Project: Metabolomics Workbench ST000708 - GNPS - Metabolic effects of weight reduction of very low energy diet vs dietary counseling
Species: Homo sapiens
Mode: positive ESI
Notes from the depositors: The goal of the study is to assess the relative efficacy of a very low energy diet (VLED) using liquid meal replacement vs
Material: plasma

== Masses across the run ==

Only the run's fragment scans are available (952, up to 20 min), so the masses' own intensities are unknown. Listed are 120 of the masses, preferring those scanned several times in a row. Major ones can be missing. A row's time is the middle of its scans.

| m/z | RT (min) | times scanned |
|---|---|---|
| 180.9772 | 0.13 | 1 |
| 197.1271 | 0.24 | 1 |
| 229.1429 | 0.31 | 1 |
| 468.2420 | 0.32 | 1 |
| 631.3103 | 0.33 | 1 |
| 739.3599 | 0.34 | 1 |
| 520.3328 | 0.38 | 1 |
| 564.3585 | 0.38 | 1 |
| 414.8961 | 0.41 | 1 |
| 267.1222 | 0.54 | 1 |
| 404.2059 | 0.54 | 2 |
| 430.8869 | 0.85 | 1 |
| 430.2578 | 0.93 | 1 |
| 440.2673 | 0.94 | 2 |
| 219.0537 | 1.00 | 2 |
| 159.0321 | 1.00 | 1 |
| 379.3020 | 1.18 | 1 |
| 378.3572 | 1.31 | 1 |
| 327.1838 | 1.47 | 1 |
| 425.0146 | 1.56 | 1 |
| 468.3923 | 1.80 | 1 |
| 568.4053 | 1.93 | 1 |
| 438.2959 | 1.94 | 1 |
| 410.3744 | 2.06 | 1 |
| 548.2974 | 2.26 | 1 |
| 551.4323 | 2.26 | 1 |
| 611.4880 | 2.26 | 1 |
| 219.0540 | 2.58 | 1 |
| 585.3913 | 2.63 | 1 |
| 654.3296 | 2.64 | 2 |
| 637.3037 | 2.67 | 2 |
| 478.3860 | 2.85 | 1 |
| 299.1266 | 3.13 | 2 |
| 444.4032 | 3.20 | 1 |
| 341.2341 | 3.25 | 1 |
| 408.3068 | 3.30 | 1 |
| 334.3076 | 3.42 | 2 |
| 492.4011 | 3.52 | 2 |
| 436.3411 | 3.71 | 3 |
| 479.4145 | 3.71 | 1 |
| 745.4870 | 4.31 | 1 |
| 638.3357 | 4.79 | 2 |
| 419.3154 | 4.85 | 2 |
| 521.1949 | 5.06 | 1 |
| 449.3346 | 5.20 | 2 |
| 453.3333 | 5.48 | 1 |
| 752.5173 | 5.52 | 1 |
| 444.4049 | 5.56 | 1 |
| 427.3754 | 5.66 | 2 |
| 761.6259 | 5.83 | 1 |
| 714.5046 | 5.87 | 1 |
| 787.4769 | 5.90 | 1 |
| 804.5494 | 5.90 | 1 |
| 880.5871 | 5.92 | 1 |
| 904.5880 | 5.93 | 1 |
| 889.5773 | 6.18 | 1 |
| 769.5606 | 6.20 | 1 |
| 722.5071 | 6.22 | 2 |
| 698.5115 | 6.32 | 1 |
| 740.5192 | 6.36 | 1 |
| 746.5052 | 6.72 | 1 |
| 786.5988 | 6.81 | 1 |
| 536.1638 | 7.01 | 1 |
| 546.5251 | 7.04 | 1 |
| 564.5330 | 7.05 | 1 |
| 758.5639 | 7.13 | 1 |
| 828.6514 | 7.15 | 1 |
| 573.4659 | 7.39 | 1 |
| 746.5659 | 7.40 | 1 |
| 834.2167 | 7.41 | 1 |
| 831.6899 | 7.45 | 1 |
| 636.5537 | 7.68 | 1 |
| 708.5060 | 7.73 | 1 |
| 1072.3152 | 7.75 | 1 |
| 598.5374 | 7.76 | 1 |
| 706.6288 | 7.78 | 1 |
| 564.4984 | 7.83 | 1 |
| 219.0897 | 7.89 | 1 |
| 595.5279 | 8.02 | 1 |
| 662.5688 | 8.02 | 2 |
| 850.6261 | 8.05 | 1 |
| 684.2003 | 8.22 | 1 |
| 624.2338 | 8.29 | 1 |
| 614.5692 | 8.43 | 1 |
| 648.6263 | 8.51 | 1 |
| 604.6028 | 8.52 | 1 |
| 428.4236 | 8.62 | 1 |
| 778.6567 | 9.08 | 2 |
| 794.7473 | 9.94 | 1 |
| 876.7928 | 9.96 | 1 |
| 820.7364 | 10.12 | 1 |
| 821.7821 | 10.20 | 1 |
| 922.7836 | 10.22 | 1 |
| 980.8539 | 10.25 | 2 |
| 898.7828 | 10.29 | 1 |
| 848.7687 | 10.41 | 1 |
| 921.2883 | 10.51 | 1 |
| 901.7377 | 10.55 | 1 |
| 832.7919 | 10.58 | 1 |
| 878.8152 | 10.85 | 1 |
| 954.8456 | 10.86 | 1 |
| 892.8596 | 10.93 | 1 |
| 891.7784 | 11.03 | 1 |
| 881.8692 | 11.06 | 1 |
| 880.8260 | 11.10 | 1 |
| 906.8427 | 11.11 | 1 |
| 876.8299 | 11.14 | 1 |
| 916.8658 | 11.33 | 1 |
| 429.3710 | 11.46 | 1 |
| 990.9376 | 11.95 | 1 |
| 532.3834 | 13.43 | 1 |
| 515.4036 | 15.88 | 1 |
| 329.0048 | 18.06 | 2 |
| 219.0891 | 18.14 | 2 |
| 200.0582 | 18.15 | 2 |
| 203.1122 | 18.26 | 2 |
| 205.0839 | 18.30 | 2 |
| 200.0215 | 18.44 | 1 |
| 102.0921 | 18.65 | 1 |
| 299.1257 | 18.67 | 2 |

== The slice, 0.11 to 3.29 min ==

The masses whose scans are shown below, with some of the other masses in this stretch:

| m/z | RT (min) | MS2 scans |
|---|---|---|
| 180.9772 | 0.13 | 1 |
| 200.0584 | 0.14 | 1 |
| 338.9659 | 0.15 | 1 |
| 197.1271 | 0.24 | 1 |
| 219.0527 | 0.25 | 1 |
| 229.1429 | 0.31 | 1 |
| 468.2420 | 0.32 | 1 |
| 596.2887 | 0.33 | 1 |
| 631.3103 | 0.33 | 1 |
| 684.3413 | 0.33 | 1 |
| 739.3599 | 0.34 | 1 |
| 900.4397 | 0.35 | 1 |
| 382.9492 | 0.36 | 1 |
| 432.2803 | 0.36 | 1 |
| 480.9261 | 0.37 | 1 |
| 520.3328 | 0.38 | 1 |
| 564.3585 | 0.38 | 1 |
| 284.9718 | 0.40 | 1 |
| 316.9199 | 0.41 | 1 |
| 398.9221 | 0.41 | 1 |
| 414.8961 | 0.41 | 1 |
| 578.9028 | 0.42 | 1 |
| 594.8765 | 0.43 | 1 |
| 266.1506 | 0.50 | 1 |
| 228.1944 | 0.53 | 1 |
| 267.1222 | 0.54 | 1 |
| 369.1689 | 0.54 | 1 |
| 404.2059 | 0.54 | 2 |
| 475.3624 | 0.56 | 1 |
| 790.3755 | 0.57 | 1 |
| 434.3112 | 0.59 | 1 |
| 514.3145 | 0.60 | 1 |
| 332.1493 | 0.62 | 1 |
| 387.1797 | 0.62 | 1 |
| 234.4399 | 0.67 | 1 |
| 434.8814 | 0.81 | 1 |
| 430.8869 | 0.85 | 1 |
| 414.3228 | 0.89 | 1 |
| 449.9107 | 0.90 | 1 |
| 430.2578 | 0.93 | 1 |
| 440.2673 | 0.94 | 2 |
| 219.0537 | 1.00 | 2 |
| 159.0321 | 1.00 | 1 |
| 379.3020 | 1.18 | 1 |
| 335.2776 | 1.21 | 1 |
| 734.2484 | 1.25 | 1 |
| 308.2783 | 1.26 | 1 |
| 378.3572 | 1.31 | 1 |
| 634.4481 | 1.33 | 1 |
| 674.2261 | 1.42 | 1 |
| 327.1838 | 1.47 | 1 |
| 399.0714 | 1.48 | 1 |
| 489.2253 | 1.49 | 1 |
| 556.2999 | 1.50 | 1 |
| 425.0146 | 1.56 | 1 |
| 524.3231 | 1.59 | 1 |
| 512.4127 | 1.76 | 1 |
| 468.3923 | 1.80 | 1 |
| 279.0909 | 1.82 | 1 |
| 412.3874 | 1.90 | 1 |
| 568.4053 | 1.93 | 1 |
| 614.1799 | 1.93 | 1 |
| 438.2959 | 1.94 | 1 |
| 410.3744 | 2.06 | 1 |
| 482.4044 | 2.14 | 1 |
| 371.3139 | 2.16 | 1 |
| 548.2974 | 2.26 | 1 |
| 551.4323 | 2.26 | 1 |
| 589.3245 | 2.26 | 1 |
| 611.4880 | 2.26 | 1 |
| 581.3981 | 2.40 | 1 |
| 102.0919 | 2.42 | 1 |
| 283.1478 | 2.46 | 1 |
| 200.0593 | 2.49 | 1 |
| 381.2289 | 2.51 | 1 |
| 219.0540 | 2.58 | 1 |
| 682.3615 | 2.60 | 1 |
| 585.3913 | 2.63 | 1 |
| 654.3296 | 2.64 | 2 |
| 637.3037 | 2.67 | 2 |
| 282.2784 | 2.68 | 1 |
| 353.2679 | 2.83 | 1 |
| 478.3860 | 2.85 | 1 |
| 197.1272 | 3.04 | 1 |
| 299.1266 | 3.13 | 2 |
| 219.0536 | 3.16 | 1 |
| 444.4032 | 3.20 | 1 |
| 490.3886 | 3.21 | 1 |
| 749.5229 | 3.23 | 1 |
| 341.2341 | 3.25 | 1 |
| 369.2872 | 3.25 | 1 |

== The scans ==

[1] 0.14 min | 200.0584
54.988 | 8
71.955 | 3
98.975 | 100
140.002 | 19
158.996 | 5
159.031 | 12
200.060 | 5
Reads as calcium adduct ion (CaC7H14NO3+). Estimated probability 0.58.

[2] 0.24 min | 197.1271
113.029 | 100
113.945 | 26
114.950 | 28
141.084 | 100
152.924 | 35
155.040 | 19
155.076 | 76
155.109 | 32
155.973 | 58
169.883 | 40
Unassigned.

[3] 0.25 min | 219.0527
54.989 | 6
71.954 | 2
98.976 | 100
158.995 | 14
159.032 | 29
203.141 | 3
Reads as metal adduct ion. Estimated probability 0.60.

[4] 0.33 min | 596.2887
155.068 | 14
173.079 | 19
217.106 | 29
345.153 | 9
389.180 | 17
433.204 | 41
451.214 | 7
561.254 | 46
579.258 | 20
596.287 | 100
Tentative composition C26H46NO14+. Estimated probability 0.54.
Assigned peaks: 217.106 C10H17O5+ | 345.153 C16H25O8+ | 389.180 C18H29O9+ | 433.204 C20H33O10+ | 451.214 C20H35O11+ | 561.254 C26H41O13+ | 596.287 C26H46NO14+ precursor
Ranked candidates for C26H42O14 [M+NH4]+: O=C(O)CCCCC(=O)OCCOCCOC(=O)CCCCC(=O)OCCOCCOC(=O)CCCCC(=O)O (in silico) 0.22 | not listed 0.78

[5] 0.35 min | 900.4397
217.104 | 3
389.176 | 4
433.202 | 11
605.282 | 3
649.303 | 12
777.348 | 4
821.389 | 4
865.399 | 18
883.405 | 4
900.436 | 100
Tentative composition C40H70NO21+. Estimated probability 0.59.
Assigned peaks: 389.176 C28H23NO+• | 605.282 C28H45O14+ | 649.303 C30H49O15+ | 821.389 C34H63NO21+• | 865.399 C40H65O20+ | 900.436 C40H70NO21+ precursor

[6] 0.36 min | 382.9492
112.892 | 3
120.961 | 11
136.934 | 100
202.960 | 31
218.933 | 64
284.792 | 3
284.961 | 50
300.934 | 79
Reads as inorganic or metal-containing ion. Estimated probability 0.80.

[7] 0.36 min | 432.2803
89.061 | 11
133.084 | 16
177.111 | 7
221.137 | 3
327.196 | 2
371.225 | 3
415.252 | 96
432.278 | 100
Unassigned.

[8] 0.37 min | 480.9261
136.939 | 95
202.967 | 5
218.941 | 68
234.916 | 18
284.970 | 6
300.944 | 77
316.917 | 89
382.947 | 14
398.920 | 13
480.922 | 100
Reads as inorganic or metal-containing ion. Estimated probability 0.80.

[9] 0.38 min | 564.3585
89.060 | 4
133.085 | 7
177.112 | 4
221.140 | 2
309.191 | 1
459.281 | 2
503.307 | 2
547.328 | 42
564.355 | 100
Likely dodecaethylene glycol, OCCOCCOCCOCCOCCOCCOCCOCCOCCOCCOCCOCCO (C24H50O13, [M+NH4]+). Estimated probability 0.80. Class: Organooxygen compounds.
Assigned peaks: 89.060 C4H9O2+ (piece *CCOCCO) | 133.085 C6H13O3+ (piece *CCOCCOCCO) | 177.112 C8H17O4+ (piece *CCOCCOCCOCCO) | 503.307 C22H47O12+ (piece *OCCOCCOCCOCCOCCOCCOCCOCCOCCOCCOCCO) | 547.328 C24H51O13+ | 564.355 C24H54NO13+ precursor
Ranked candidates for C24H50O13 [M+NH4]+: dodecaethylene glycol, OCCOCCOCCOCCOCCOCCOCCOCCOCCOCCOCCOCCO 0.80 | not listed 0.20

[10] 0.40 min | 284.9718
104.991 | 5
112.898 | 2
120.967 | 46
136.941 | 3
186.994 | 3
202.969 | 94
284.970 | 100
Reads as inorganic or metal-containing ion. Estimated probability 0.80.

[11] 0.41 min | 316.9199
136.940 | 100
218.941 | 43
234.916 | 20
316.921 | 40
Reads as salt cluster ion (C4H9O8PNaK2+). Estimated probability 0.97.

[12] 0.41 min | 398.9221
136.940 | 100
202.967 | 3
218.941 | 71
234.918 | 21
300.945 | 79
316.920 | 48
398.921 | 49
Reads as inorganic or metal-containing ion. Estimated probability 0.80.

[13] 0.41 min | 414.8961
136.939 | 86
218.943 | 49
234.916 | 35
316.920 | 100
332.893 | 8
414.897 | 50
Reads as inorganic or metal-containing ion. Estimated probability 0.80.

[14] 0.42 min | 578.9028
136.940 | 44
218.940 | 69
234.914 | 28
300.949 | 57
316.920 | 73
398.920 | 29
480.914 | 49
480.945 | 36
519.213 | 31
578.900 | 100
Reads as inorganic or metal-containing ion. Estimated probability 0.80.

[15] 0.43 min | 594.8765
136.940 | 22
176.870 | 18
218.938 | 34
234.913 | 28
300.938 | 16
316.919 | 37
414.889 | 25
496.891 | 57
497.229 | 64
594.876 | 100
Reads as inorganic or metal-containing ion. Estimated probability 0.80.

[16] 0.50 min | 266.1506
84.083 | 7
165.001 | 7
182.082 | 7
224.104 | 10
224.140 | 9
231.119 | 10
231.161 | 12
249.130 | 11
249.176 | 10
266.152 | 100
Tentative composition C13H25KNO2+. This ion alone may not settle the call.

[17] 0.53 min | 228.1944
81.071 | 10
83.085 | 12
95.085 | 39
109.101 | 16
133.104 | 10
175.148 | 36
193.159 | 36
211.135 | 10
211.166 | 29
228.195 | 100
Tentative formulas, best first: C13H26NO2+ 0.70. Top candidate: [M+H]+ of C13H25NO2. Assuming C13H26NO2+: fragments: 193.159 C13H21O+, 175.148 C13H19+, 109.101 C8H13+, 95.085 C7H11+, 83.085 C6H11+.

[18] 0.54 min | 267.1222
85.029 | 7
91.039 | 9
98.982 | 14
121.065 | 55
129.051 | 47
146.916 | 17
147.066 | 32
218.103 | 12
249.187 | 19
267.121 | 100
Tentative composition C14H19O5+. A better scan would help confirm this.

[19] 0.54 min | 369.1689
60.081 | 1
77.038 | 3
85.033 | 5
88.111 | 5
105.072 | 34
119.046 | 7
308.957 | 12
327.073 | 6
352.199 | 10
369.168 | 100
The ion is C22H25O5+. A better scan would help confirm this.

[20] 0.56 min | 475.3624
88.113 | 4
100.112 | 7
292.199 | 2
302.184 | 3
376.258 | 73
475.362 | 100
Low-mass fragments fit 100.112 C6H14N+, 88.113 C5H14N+.

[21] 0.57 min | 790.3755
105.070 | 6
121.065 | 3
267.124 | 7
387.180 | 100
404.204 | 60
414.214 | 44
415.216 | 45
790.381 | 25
Tentative composition C44H56NO12+. This ion alone may not settle the call. Estimated probability 0.52.
Assigned peaks: 105.070 C8H9+ | 387.180 C22H27O6+ | 404.204 C22H30NO6+ | 415.216 C17H35O11+ | 790.381 C44H56NO12+ precursor

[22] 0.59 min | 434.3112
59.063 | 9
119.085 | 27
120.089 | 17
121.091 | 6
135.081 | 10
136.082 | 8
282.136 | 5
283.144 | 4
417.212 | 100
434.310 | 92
Low-mass fragments fit 135.081 C9H11O+, 119.085 C9H11+.

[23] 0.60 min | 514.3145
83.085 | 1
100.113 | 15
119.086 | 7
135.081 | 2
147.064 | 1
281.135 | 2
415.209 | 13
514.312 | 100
Low-mass fragments fit 119.086 C9H11+, 83.085 C6H11+.

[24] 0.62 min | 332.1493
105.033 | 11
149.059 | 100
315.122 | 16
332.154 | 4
Likely Diethylene glycol dibenzoate, O=C(OCCOCCOC(=O)c1ccccc1)c1ccccc1 (C18H18O5, [M+NH4]+). Estimated probability 0.87. Class: Benzene and substituted derivatives.
Assigned peaks: 105.033 C7H5O+ benzoyl | 149.059 C9H9O2+ (piece *CCOC(=O)c1ccccc1) | 315.122 C18H19O5+
Ranked candidates for C18H18O5 [M+NH4]+: Diethylene glycol dibenzoate, O=C(OCCOCCOC(=O)c1ccccc1)c1ccccc1 0.87 | not listed 0.13

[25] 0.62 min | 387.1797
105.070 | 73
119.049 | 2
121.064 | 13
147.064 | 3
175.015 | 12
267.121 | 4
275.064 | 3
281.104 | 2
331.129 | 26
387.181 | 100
Likely formula C22H26O6 ([M+H]+, ion C22H27O6+). A better scan would help confirm this. Estimated probability 0.84.
Assigned peaks: 105.070 C8H9+ | 121.064 C8H9O+ | 267.121 C14H19O5+ | 387.181 C22H27O6+ precursor
Ranked candidates for C22H26O6 [M+H]+: Cc1ccc(C2OC3COC(c4ccc(C)cc4)OC3C(C(O)CO)O2)cc1 0.41 | Cc1ccc(C2OCC(C3OC(c4ccc(C)cc4)OC3C(O)CO)O2)cc1 0.04 | Cc1ccc(C2OCC(C(O)C(O)C3COC(c4ccc(C)cc4)O3)O2)cc1 0.03 | not listed 0.52

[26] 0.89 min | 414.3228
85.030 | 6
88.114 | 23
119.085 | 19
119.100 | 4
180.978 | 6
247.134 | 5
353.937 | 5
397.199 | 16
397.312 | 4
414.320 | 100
Low-mass fragments fit 119.085 C9H11+.

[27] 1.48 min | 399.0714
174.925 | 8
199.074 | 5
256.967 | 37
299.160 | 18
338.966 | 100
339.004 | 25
Reads as inorganic or metal-containing ion. Estimated probability 0.65.

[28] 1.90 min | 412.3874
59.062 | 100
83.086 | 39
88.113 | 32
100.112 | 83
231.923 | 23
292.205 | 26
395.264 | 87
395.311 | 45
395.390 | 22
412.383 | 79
Low-mass fragments fit 100.112 C6H14N+, 83.086 C6H11+.

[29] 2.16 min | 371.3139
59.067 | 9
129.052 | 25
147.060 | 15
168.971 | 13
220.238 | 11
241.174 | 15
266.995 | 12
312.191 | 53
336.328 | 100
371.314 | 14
Tentative composition C22H43O4+. The call may need more than this one scan. Some main peaks are unassigned, so the spectrum may be mixed.

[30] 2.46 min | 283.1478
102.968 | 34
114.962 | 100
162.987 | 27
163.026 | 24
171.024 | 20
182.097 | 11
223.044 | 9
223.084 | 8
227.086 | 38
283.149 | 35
Tentative composition C12H28O3PS+. Estimated probability 0.63.
Assigned peaks: 114.962 H4O3PS+ | 227.086 C8H20O3PS+ | 283.149 C12H28O3PS+ precursor

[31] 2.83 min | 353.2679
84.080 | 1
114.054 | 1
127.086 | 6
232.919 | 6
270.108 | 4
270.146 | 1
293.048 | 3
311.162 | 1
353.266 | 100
Low-mass fragments fit 127.086 C6H11N2O+, 114.054 C5H8NO2+, 84.080 C5H10N+.

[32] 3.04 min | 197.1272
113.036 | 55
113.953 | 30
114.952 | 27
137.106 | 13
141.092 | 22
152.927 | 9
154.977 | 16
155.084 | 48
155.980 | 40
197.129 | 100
Tentative composition C10H17N2O2+. The call may need more than this one scan. Some main peaks are unassigned, so the spectrum may be mixed.

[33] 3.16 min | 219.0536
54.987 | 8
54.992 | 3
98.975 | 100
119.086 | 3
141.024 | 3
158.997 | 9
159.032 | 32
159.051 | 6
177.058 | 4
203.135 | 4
Reads as metal adduct ion. Estimated probability 0.60.

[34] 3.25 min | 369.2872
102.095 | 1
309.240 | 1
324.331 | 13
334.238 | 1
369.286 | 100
Tentative composition C22H38N2NaO+. This ion alone may not settle the call.

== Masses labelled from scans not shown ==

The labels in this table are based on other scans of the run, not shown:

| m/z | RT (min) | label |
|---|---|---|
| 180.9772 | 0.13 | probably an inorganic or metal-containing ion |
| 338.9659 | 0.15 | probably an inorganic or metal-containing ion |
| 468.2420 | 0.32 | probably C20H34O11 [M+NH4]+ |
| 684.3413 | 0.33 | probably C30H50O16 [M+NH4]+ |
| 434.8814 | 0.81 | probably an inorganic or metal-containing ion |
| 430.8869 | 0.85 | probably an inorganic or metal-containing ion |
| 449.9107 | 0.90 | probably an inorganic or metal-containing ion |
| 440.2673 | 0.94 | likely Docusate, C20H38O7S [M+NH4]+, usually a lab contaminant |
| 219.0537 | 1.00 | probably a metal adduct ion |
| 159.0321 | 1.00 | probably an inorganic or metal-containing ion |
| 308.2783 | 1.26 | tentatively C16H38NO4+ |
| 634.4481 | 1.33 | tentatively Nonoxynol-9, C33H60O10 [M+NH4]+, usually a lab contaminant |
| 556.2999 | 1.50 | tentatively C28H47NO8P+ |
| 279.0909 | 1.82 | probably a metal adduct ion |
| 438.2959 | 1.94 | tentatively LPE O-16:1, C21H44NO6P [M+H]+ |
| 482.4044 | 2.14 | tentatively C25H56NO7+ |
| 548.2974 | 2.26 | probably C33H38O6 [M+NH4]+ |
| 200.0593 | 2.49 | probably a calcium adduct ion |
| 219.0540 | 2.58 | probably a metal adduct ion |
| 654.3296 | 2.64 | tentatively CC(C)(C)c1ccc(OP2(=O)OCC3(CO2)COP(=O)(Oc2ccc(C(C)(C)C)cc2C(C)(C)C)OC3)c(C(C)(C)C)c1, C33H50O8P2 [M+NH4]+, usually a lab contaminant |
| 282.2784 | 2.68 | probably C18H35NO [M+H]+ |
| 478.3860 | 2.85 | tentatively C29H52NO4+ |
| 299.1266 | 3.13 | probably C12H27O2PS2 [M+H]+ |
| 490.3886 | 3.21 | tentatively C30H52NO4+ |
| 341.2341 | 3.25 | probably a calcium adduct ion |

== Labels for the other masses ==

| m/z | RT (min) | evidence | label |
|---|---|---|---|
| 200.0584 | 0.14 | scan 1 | probably a calcium adduct ion |
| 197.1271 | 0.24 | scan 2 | no label |
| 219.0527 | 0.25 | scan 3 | probably a metal adduct ion |
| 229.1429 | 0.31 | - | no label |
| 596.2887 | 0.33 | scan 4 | tentatively C26H46NO14+ |
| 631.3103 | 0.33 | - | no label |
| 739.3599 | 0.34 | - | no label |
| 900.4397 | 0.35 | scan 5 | tentatively C40H70NO21+ |
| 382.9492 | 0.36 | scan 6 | probably an inorganic or metal-containing ion |
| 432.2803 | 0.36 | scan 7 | no label |
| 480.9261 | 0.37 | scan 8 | probably an inorganic or metal-containing ion |
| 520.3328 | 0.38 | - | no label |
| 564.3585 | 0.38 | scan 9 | likely dodecaethylene glycol, C24H50O13 [M+NH4]+, usually a lab contaminant |
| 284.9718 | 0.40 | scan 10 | probably an inorganic or metal-containing ion |
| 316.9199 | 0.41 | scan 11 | probably a salt cluster ion |
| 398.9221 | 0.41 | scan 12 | probably an inorganic or metal-containing ion |
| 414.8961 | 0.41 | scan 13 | probably an inorganic or metal-containing ion |
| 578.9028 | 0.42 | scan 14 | probably an inorganic or metal-containing ion |
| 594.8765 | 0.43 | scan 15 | probably an inorganic or metal-containing ion |
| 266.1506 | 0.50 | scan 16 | tentatively C13H25KNO2+ |
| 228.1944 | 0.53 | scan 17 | no label |
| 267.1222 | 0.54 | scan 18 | tentatively C14H19O5+ |
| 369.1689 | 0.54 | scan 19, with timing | probably [M+H-H2O]+ of the molecule that gives 387.1797 (C22H26O6) |
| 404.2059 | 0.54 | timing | probably [M+NH4]+ of the molecule that gives 387.1797 (C22H26O6) |
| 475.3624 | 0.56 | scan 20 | no label |
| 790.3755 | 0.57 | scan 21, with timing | probably [2M+NH4]+ of the molecule that gives 387.1797 (C22H26O6) |
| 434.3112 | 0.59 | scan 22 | no label |
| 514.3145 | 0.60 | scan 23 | no label |
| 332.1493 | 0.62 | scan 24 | likely Diethylene glycol dibenzoate, C18H18O5 [M+NH4]+, usually a lab contaminant |
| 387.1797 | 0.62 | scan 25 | probably C22H26O6 [M+H]+ |
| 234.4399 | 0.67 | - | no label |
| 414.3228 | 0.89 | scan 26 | no label |
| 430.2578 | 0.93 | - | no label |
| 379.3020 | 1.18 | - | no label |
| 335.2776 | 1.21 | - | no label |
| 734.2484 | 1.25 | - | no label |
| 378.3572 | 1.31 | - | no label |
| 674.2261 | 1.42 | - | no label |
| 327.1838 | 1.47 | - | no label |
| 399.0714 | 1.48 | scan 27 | probably an inorganic or metal-containing ion |
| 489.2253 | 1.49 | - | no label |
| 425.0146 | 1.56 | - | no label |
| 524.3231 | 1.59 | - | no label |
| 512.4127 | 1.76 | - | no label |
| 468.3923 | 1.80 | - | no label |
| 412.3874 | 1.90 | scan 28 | no label |
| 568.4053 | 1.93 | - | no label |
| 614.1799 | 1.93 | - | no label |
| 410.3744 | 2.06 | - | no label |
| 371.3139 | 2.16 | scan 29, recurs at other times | tentatively C22H43O4+ (the spectrum may be mixed) (perhaps background, or a peak's tail) |
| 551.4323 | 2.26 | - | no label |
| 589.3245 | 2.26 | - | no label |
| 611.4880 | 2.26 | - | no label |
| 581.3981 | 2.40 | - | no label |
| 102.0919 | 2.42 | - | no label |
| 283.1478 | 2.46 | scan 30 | tentatively C12H28O3PS+ |
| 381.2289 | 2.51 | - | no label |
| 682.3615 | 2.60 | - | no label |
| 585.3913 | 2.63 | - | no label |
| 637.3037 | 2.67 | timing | probably [M+H]+ of the molecule that gives 654.3296 (C33H50O8P2), usually a lab contaminant |
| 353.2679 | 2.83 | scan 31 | no label |
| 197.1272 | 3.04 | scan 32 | tentatively C10H17N2O2+ (the spectrum may be mixed) |
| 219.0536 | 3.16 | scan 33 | probably a metal adduct ion |
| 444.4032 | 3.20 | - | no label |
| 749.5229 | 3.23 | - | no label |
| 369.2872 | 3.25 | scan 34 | tentatively C22H38N2NaO+ |

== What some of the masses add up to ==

- At 0.62 min, 4 masses probably come from one molecule, C22H26O6: 387.1797 [M+H]+, 404.2059 [M+NH4]+, 369.1689 [M+H-H2O]+ and 790.3755 [2M+NH4]+.
- At 2.64 min, 2 masses probably come from one molecule, tentatively CC(C)(C)c1ccc(OP2(=O)OCC3(CO2)COP(=O)(Oc2ccc(C(C)(C)C)cc2C(C)(C)C)OC3)c(C(C)(C)C)c1 (C33H50O8P2), usually a lab contaminant: 654.3296 [M+NH4]+ and 637.3037 [M+H]+.